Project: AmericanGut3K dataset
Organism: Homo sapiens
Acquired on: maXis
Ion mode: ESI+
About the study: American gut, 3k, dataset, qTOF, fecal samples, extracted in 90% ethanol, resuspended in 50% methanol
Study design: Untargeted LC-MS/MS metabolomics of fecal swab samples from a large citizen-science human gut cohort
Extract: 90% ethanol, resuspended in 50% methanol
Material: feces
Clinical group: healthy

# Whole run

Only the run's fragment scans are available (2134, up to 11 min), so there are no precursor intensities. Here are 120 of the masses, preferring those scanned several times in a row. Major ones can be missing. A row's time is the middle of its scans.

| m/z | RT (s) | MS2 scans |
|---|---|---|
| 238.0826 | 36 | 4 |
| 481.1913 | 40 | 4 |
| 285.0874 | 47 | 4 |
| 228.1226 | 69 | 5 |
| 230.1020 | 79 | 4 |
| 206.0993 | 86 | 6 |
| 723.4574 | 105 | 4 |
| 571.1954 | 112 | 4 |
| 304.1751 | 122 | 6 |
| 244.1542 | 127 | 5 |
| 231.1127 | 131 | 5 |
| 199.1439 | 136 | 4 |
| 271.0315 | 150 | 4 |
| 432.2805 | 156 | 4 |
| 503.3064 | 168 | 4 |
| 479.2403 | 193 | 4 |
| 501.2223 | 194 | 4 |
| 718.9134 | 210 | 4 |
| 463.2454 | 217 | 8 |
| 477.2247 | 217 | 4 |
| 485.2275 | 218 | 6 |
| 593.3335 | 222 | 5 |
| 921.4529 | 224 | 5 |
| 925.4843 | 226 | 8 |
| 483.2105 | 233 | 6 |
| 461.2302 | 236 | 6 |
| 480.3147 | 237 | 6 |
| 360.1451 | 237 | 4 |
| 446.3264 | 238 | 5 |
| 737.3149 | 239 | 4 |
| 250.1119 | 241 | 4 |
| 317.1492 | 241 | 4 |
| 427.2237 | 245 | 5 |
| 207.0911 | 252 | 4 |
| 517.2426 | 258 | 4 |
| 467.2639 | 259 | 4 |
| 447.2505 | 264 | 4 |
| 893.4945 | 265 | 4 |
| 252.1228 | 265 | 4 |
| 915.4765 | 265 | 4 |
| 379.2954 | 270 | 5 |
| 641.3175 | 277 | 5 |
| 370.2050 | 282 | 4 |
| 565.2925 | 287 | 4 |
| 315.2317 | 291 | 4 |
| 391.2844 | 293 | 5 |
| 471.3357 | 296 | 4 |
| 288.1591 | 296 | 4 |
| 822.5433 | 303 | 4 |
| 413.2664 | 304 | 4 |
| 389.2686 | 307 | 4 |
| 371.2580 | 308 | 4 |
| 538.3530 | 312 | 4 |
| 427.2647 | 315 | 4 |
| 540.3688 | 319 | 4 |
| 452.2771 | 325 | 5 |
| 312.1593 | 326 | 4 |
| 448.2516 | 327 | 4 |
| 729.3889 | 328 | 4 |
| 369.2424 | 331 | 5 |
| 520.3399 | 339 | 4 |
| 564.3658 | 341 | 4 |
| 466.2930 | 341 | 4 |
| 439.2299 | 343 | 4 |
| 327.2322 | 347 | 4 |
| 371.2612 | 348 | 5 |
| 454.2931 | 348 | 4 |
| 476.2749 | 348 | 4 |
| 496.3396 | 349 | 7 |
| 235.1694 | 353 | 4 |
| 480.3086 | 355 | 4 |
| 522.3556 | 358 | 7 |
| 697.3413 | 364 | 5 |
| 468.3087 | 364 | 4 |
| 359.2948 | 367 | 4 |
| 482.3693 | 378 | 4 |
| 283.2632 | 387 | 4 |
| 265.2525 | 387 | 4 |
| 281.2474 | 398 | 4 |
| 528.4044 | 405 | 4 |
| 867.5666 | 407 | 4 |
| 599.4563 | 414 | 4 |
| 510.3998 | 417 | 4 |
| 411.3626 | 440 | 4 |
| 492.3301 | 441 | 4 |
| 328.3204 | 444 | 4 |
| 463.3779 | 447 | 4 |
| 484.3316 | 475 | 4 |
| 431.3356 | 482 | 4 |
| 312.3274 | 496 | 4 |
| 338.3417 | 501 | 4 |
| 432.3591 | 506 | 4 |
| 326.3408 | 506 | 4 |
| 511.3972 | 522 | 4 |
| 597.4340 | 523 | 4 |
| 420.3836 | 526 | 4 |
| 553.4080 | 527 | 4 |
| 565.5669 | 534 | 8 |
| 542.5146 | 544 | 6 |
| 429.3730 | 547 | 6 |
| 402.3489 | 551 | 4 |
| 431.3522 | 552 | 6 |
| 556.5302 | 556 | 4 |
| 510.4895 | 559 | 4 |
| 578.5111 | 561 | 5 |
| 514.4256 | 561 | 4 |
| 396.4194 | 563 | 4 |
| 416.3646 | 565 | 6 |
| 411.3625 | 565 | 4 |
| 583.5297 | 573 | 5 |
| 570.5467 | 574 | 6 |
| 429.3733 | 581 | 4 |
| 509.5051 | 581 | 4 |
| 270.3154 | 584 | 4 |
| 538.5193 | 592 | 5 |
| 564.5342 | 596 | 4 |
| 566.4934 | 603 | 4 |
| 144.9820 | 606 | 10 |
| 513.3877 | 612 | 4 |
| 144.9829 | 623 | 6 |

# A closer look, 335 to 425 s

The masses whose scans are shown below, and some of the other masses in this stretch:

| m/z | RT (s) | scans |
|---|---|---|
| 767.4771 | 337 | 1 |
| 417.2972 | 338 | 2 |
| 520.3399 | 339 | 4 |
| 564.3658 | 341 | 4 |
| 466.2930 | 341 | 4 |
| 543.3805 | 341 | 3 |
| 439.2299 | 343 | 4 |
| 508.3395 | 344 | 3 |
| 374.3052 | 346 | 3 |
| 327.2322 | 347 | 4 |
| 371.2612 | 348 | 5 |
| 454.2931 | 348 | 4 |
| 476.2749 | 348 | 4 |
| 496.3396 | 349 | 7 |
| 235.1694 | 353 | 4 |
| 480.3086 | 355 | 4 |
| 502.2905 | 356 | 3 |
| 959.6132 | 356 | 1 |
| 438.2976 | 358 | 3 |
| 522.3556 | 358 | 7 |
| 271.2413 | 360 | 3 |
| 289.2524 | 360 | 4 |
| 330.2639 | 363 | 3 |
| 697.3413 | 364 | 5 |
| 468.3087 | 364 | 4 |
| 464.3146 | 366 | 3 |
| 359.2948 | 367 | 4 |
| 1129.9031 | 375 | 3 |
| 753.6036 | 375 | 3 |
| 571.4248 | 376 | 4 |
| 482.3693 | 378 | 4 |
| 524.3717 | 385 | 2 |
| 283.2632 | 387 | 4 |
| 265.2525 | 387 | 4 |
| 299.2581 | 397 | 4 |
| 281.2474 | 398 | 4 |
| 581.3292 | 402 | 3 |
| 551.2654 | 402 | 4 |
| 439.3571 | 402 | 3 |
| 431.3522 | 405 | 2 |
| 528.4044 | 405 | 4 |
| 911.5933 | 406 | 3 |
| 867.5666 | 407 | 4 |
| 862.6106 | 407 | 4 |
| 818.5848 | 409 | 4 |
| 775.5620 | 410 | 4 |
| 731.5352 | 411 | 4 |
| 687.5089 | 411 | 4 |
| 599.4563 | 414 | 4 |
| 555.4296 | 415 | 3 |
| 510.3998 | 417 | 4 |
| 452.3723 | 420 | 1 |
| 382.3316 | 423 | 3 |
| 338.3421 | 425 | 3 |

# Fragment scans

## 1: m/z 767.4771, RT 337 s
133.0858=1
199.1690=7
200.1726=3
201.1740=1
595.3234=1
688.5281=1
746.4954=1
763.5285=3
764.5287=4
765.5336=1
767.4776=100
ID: [M+Na]+ of C36H72O15; best candidate, uncertain: CCCCCCCCCC(=O)OCCOCCOCCOCCOCCOCCOCCOCCOCCOCCOCCOCCOCCO.

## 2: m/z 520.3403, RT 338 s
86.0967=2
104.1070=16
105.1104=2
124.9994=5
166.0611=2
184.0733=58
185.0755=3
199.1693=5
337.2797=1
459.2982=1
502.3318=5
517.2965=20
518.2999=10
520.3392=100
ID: lysophosphatidylcholine; LPC 18:2; C26H50NO7P; [M+H]+.
Annotated peaks:
- 104.1070 = C5H14NO+
- 124.9994 = C2H6O4P+
- 184.0733 = C5H15NO4P+
- 199.1693 = C12H23O2+
- 520.3392 = precursor

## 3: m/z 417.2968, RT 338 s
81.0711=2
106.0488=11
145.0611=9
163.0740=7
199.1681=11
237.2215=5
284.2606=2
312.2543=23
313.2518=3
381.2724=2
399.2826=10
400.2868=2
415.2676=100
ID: Best ion formula, uncertain: C21H41N2O6+. A better scan would help confirm this. Some main peaks are unassigned, so the spectrum may be mixed.

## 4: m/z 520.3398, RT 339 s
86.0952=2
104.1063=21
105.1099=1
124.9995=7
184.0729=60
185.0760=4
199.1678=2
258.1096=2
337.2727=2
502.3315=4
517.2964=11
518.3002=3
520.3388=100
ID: [M+H]+ of LPC 18:2, C26H50NO7P (rule-based lipid annotation).
Annotated peaks:
- 104.1063 = C5H14NO+
- 124.9995 = C2H6O4P+
- 184.0729 = C5H15NO4P+
- 520.3388 = precursor

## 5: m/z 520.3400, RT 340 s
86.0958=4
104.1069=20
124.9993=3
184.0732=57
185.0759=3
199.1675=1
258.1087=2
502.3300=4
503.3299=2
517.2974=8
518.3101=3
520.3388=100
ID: LPC 18:2, C26H50NO7P, [M+H]+; lysophosphatidylcholine by its class-specific fragments.
Annotated peaks:
- 86.0958 = C5H12N+
- 104.1069 = C5H14NO+
- 124.9993 = C2H6O4P+
- 184.0732 = C5H15NO4P+
- 502.3300 = C26H49NO6P+ (H2O lost)
- 520.3388 = precursor

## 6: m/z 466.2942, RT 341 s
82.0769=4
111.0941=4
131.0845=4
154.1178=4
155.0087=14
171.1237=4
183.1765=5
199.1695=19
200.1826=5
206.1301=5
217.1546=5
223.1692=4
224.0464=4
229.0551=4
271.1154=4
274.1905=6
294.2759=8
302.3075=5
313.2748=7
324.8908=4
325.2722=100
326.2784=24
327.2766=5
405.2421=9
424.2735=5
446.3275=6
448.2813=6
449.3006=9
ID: lysophosphatidylethanolamine; LPE 17:1; C22H44NO7P; [M+H]+.
Annotated peaks:
- 131.0845 = C10H11+
- 199.1695 = C12H23O2+
- 325.2722 = C20H37O3+
- 448.2813 = C22H43NO6P+ (H2O lost)

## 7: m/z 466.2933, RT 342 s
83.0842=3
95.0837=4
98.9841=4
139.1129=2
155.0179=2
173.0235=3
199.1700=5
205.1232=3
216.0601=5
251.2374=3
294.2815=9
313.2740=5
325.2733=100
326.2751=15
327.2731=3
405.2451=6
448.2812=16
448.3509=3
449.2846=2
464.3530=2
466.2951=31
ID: Lipid: LPE 17:1 (C22H44NO7P, [M+H]+). Double-bond position and branching are not determined.
Annotated peaks:
- 98.9841 = H4O4P+
- 313.2740 = C19H37O3+
- 325.2733 = C20H37O3+
- 448.2812 = C22H43NO6P+ (H2O lost)
- 466.2951 = precursor

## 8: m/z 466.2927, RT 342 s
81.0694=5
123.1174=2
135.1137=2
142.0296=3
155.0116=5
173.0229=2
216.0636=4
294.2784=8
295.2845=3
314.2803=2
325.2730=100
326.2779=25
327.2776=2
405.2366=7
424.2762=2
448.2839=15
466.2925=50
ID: lysophosphatidylethanolamine; LPE 17:1; C22H44NO7P; [M+H]+.
Annotated peaks:
- 81.0694 = C6H9+
- 216.0636 = C5H15NO6P+
- 294.2784 = C19H36NO+
- 325.2730 = C20H37O3+
- 466.2925 = precursor

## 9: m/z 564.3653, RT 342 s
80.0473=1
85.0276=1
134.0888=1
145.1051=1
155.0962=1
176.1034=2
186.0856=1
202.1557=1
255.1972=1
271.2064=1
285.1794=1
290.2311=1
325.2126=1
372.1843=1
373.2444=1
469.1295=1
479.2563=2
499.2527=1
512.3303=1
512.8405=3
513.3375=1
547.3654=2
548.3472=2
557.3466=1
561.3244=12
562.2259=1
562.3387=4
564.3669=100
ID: By mass alone: 85.0276 C4H5O2+.

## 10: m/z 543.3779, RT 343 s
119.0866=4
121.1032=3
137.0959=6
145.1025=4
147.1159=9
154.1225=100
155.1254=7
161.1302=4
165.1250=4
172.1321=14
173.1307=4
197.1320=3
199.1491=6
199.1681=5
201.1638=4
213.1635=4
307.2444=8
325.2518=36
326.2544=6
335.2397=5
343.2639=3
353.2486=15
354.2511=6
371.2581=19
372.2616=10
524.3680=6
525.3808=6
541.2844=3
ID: By mass alone: 154.1225 C9H16NO+, 147.1159 C11H15+, 137.0959 C9H13O+.

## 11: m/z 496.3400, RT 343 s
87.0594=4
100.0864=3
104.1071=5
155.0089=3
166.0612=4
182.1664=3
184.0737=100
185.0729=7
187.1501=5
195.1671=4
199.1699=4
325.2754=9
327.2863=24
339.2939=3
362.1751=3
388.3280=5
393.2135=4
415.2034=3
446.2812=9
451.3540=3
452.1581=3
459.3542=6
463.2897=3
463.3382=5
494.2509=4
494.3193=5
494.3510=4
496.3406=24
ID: LPC 16:0, C24H50NO7P, [M+H]+; lysophosphatidylcholine by its class-specific fragments.
Annotated peaks:
- 104.1071 = C5H14NO+
- 184.0737 = C5H15NO4P+
- 496.3406 = precursor

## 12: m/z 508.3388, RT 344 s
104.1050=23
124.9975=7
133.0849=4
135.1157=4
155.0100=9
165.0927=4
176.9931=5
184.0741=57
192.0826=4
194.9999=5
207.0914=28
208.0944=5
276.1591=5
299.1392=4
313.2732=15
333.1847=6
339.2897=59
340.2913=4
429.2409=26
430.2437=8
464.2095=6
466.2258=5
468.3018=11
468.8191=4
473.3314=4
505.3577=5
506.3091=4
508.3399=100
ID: Best ion formula, uncertain: C25H51NO7P+.

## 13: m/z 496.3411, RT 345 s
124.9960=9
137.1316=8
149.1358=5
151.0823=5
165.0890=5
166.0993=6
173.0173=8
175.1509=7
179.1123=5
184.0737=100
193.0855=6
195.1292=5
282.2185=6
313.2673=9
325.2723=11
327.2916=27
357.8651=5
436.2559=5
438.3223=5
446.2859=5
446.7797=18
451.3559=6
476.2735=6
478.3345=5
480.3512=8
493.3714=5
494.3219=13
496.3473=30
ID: Ion formula C24H51NO7P+; adduct and structure open. Estimated probability 0.94. Likely class: Glycerophospholipids.
Annotated peaks:
- 137.1316 = C10H17+
- 184.0737 = C5H15NO4P+
- 193.0855 = C11H13O3+
- 282.2185 = C13H33NO3P+
- 325.2723 = C20H37O3+
- 327.2916 = C23H37N+•

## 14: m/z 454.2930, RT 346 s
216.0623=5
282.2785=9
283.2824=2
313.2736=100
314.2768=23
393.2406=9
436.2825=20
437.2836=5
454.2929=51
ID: Fragments are those of a lysophosphatidylethanolamine. Mass fits LPE 16:0, C21H44NO7P, as [M+H]+.
Annotated peaks:
- 216.0623 = C5H15NO6P+
- 282.2785 = C18H36NO+
- 313.2736 = C19H37O3+
- 393.2406 = C19H38O6P+ (C2H7NO lost)
- 436.2825 = C21H43NO6P+ (H2O lost)
- 454.2929 = precursor

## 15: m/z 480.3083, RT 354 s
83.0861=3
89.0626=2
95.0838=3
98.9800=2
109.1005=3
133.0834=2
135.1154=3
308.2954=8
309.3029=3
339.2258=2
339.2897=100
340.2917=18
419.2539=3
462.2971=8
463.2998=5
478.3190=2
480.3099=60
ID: LPE 18:1, C23H46NO7P, [M+H]+; lysophosphatidylethanolamine by its class-specific fragments.
Annotated peaks:
- 308.2954 = C20H38NO+
- 339.2897 = C21H39O3+
- 462.2971 = C23H45NO6P+ (H2O lost)
- 480.3099 = precursor

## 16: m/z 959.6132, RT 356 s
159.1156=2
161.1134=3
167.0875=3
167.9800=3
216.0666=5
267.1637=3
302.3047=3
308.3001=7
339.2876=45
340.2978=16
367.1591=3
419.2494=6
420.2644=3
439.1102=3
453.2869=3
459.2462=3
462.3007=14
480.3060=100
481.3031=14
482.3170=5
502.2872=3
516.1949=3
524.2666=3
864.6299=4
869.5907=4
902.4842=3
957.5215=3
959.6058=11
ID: Appears at about the same time as scan 15, and together they fit one molecule, C23H46NO7P, as [M+H]+ there and [2M+H]+ here. That would make the ion C46H93N2O14P2+.
Annotated peaks:
- 339.2876 = C21H39O3+
- 340.2978 = C24H38N+
- 462.3007 = C30H40NO3+
- 480.3060 = C23H47NO7P+
- 864.6299 = C46H91NO11P+ (H2NO3P lost)
- 959.6058 = precursor

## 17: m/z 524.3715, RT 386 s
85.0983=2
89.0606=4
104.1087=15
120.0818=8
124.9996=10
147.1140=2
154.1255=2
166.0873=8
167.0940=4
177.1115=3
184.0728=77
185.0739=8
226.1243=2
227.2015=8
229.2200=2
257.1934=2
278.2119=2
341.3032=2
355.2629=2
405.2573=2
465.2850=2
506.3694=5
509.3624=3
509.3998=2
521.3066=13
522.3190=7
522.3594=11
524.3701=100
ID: Ion formula C26H55NO7P+; adduct and structure open. Estimated probability 1.00. Likely class: Glycerophospholipids.
Annotated peaks:
- 124.9996 = C2H6O4P+
- 184.0728 = C5H15NO4P+
- 524.3701 = precursor

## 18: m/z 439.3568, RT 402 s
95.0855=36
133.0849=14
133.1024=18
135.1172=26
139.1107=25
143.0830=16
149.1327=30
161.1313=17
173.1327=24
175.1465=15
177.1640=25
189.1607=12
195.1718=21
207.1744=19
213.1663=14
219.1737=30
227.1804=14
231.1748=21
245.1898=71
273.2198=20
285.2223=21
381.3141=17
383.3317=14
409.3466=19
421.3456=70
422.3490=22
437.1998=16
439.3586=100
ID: Ion formula C30H47O2+; adduct and structure open. Estimated probability 1.00.
Annotated peaks:
- 95.0855 = C7H11+
- 135.1172 = C10H15+
- 139.1107 = C9H15O+
- 149.1327 = C11H17+
- 161.1313 = C12H17+
- 173.1327 = C13H17+
- 177.1640 = C13H21+
- 207.1744 = C14H23O+
- 219.1737 = C15H23O+
- 231.1748 = C16H23O+
- 245.1898 = C17H25O+
- 273.2198 = C19H29O+
- 381.3141 = C27H41O+ (C3H6O lost)
- 383.3317 = C27H43O+ (C3H4O lost)
- 409.3466 = C29H45O+ (CH2O lost)
- 421.3456 = C30H45O+ (H2O lost)
- 439.3586 = precursor

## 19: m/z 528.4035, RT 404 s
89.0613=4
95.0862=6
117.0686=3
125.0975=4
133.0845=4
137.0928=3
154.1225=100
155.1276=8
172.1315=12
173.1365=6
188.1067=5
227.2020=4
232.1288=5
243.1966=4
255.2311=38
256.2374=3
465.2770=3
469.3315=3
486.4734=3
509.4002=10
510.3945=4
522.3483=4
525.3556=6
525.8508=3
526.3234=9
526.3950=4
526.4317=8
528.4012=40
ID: Best ion formula, uncertain: C33H54NO4+. Estimated probability 0.57.
Annotated peaks:
- 95.0862 = C7H11+
- 154.1225 = C9H16NO+
- 188.1067 = C12H14NO+
- 255.2311 = C16H31O2+
- 510.3945 = C33H52NO3+ (H2O lost)
- 528.4012 = precursor

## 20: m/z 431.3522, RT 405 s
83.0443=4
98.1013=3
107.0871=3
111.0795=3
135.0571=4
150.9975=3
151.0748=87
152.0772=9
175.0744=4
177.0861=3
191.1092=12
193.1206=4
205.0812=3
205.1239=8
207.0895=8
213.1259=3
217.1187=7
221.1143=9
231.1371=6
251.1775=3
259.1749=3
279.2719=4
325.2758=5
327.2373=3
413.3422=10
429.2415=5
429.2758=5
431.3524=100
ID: Ion formula C28H47O3+; adduct and structure open. Estimated probability 0.97.
Annotated peaks:
- 151.0748 = C9H11O2+
- 175.0744 = C11H11O2+
- 231.1371 = C15H19O2+
- 413.3422 = C28H45O2+ (H2O lost)
- 431.3524 = precursor

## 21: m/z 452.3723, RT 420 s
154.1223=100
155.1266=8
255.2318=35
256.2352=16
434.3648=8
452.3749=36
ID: Ranked ion formulas (unconfirmed): C27H50NO4+ 0.94. Top candidate: [M+H]+ of C27H49NO4. Assuming C27H50NO4+: fragment formulas: 255.2318 C16H31O2+, 154.1223 C9H16NO+.

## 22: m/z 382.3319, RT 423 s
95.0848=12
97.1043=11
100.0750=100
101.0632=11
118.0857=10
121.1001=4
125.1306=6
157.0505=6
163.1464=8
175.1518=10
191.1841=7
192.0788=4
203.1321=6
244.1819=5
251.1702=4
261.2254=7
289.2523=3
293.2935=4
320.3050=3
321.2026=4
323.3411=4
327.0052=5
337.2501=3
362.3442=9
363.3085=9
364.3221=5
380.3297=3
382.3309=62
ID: Likely formula C23H43NO3 ([M+H]+, ion C23H44NO3+). Estimated probability 0.94.
Annotated peaks:
- 95.0848 = C7H11+
- 100.0750 = C5H10NO+
- 118.0857 = C5H12NO2+
- 382.3309 = precursor

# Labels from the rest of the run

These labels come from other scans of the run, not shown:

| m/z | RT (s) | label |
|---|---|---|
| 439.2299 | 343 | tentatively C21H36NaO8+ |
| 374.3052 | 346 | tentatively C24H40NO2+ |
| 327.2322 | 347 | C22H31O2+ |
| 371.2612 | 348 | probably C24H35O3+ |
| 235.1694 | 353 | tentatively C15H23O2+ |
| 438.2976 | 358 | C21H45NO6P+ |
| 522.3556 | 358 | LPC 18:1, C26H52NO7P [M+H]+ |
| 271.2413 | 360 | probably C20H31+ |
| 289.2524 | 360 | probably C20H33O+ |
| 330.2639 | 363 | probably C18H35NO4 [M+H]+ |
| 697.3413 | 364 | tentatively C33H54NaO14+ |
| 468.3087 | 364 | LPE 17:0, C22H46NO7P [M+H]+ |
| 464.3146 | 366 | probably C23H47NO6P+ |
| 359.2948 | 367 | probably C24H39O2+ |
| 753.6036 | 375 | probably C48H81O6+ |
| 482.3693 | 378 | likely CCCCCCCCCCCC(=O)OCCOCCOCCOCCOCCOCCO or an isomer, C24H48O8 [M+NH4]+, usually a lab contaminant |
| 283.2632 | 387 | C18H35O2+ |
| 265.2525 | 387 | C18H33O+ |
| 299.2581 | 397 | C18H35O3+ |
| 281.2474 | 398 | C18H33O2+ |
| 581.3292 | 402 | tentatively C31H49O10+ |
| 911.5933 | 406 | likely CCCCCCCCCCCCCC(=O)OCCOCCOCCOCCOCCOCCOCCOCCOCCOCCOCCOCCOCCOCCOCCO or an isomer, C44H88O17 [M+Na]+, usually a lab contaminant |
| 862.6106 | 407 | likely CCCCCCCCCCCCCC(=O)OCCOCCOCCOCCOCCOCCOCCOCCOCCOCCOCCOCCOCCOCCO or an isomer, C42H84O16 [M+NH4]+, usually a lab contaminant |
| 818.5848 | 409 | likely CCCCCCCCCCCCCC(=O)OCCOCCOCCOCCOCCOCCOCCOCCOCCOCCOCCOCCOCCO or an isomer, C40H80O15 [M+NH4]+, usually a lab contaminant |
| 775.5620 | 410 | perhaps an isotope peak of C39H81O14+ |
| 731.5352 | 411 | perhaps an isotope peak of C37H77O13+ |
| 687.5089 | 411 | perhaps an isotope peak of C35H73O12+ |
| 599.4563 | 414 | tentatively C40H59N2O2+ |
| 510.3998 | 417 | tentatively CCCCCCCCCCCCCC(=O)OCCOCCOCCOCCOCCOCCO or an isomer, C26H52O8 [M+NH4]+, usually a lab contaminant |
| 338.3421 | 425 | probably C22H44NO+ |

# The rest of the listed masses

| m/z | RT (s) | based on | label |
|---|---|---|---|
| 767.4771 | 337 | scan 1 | tentatively CCCCCCCCCC(=O)OCCOCCOCCOCCOCCOCCOCCOCCOCCOCCOCCOCCOCCO, C36H72O15 [M+Na]+, usually a lab contaminant |
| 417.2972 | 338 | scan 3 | tentatively C21H41N2O6+ (the spectrum may be mixed) |
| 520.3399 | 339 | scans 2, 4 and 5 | LPC 18:2, C26H50NO7P [M+H]+ |
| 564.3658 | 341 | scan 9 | not assigned |
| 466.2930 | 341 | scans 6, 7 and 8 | LPE 17:1, C22H44NO7P [M+H]+ |
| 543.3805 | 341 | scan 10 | not assigned |
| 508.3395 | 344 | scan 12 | tentatively C25H51NO7P+ |
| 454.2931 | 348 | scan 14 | LPE 16:0, C21H44NO7P [M+H]+ |
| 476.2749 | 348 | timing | probably [M+Na]+ of the molecule that gives 454.2931 (LPE 16:0) |
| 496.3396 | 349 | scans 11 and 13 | LPC 16:0, C24H50NO7P [M+H]+ |
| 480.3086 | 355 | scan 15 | LPE 18:1, C23H46NO7P [M+H]+ |
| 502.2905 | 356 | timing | probably [M+Na]+ of the molecule that gives 480.3086 (LPE 18:1) |
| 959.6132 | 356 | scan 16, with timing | probably [2M+H]+ of the molecule that gives 480.3086 (LPE 18:1) |
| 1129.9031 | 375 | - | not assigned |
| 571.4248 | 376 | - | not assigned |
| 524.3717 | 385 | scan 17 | C26H55NO7P+ |
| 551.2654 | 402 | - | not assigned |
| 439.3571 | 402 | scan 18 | C30H47O2+ |
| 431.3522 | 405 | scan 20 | C28H47O3+ |
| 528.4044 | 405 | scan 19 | tentatively C33H54NO4+ |
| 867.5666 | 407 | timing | probably [M+Na]+ of the molecule that gives 862.6106 (C42H84O16), usually a lab contaminant |
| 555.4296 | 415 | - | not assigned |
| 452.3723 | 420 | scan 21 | not assigned |
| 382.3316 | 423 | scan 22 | probably C23H43NO3 [M+H]+ |

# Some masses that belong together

- At 348 s, 2 masses probably come from one molecule, LPE 16:0 (C21H44NO7P): 454.2931 [M+H]+ and 476.2749 [M+Na]+.
- At 355 s, 3 masses probably come from one molecule, LPE 18:1 (C23H46NO7P): 480.3086 [M+H]+, 502.2905 [M+Na]+ and 959.6132 [2M+H]+.
- At 407 s, 2 masses probably come from one molecule, likely CCCCCCCCCCCCCC(=O)OCCOCCOCCOCCOCCOCCOCCOCCOCCOCCOCCOCCOCCOCCO or an isomer (C42H84O16), usually a lab contaminant: 862.6106 [M+NH4]+ and 867.5666 [M+Na]+.